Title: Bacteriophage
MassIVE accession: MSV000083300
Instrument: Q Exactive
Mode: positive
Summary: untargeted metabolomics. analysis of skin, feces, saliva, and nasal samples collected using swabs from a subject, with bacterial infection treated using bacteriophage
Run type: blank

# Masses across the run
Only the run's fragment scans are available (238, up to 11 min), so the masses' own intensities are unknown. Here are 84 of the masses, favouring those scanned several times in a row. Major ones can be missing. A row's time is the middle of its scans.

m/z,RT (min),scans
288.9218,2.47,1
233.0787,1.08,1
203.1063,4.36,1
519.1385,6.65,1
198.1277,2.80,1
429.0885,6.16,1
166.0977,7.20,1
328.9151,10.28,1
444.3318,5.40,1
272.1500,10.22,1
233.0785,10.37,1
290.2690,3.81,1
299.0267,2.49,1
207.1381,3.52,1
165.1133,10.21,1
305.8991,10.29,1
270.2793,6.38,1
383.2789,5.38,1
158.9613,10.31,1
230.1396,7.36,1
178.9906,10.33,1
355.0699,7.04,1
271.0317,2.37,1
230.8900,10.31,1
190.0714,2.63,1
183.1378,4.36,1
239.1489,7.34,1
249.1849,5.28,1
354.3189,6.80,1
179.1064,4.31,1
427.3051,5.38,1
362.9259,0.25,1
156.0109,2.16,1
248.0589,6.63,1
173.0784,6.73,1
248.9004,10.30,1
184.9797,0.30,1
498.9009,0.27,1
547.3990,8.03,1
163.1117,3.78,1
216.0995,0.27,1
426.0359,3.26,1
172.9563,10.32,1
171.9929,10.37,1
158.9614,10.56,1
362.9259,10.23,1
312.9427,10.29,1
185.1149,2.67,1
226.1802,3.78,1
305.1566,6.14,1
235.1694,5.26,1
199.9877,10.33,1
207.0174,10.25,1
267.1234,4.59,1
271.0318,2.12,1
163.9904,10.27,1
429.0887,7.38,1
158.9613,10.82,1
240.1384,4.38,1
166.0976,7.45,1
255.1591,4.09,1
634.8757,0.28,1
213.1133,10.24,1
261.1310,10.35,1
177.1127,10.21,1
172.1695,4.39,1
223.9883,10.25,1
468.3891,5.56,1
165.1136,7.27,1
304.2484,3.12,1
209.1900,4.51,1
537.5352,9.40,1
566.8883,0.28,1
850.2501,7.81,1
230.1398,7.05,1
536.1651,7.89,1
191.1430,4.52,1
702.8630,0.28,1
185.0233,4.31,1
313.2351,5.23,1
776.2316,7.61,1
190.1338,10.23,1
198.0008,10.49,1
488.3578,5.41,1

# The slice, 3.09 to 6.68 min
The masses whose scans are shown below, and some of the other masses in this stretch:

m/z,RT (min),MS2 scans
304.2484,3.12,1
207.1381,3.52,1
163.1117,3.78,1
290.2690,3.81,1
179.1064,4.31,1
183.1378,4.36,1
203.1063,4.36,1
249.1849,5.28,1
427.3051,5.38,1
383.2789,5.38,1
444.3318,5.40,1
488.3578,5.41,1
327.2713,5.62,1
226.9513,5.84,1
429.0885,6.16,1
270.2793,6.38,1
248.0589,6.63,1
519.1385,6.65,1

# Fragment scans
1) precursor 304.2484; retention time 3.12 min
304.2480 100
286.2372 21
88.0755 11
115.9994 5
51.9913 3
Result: Peaks explained: 286.2372 C16H32NO3+, 88.0755 C4H10NO+. Ion formula probably C16H34NO4+. Estimated probability 0.90.
Structure candidates for C16H33NO4 [M+H]+, most likely first:
- 2-decyl-2-(hydroxymethyl)piperidine-3,4,5-triol, CCCCCCCCCCC1(CO)NCC(O)C(O)C1O: 24%
- CCCCCCCCCCC(O)C1NC(CO)C(O)C1O: 9%
- none of these: 67%

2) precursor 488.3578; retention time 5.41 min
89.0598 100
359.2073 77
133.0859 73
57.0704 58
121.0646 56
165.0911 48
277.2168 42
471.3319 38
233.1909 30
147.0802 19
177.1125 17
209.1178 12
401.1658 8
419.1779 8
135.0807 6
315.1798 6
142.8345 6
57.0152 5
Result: Fragment formulas: 471.3319 C26H47O7+, 359.2073 C18H31O7+, 233.1909 C16H25O+, 165.0911 C10H13O2+, 121.0646 C8H9O+, 57.0704 C4H9+. Likely CC(C)(C)CC(C)(C)c1ccc(OCCOCCOCCOCCOCCOCCO)cc1 (C26H46O7, [M+NH4]+). Estimated probability 0.78.
Structure candidates for C26H46O7 [M+NH4]+, most likely first:
- CC(C)(C)CC(C)(C)c1ccc(OCCOCCOCCOCCOCCOCCO)cc1: 78%
- none of these: 22%

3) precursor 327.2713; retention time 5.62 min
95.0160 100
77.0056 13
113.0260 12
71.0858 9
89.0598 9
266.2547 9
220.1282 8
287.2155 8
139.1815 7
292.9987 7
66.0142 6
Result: Unknown.

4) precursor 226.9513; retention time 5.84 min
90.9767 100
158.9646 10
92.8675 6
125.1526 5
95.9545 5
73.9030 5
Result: Likely salt cluster ion. Estimated probability 0.65.

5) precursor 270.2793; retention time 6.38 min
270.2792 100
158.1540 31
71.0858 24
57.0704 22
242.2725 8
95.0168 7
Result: Fragments: 158.1540 C9H20NO+, 71.0858 C5H11+, 57.0704 C4H9+. Likely formula C17H35NO ([M+H]+, ion C17H36NO+). Estimated probability 0.78.
Structure candidates for C17H35NO [M+H]+, most likely first:
- 7-methyl-N-octyloctanamide, CCCCCCCCNC(=O)CCCCCC(C)C: 24%
- Capsi-amide, CC(=O)NCCCCCCCCCCCCC(C)C: 7%
- N-octylnonanamide, CCCCCCCCNC(=O)CCCCCCCC: 6%
- none of these: 63%

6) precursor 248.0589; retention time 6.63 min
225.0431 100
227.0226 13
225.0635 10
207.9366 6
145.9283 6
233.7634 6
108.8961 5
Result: Likely siloxane background ion. Estimated probability 0.95.

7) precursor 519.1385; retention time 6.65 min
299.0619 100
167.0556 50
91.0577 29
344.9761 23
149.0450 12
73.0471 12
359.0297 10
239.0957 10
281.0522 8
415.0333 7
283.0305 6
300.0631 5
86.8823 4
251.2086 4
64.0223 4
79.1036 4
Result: Likely siloxane background ion. Estimated probability 0.95.

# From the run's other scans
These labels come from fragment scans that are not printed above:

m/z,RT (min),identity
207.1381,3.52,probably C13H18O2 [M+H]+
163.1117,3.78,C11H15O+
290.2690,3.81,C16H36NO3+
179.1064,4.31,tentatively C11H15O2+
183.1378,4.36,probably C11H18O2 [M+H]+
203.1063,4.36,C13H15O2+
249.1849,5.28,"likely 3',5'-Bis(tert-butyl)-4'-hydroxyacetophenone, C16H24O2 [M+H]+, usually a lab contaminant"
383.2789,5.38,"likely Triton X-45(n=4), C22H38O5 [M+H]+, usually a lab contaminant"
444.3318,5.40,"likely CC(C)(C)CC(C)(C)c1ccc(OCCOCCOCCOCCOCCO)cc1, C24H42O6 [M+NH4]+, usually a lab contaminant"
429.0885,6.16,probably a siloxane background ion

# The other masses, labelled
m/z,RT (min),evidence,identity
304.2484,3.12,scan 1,tentatively C16H34NO4+
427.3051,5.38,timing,"probably [M+H]+ of the molecule that gives 444.3318 (likely CC(C)(C)CC(C)(C)c1ccc(OCCOCCOCCOCCOCCO)cc1), usually a lab contaminant"
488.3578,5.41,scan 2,"likely CC(C)(C)CC(C)(C)c1ccc(OCCOCCOCCOCCOCCOCCO)cc1, C26H46O7 [M+NH4]+, usually a lab contaminant"
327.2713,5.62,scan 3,unknown
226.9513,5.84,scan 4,probably a salt cluster ion
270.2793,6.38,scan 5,probably C17H35NO [M+H]+
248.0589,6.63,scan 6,probably a siloxane background ion
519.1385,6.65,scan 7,probably a siloxane background ion

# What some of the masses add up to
- At 5.40 min, 2 masses probably come from one molecule, likely CC(C)(C)CC(C)(C)c1ccc(OCCOCCOCCOCCOCCO)cc1 (C24H42O6), usually a lab contaminant: 444.3318 [M+NH4]+ and 427.3051 [M+H]+.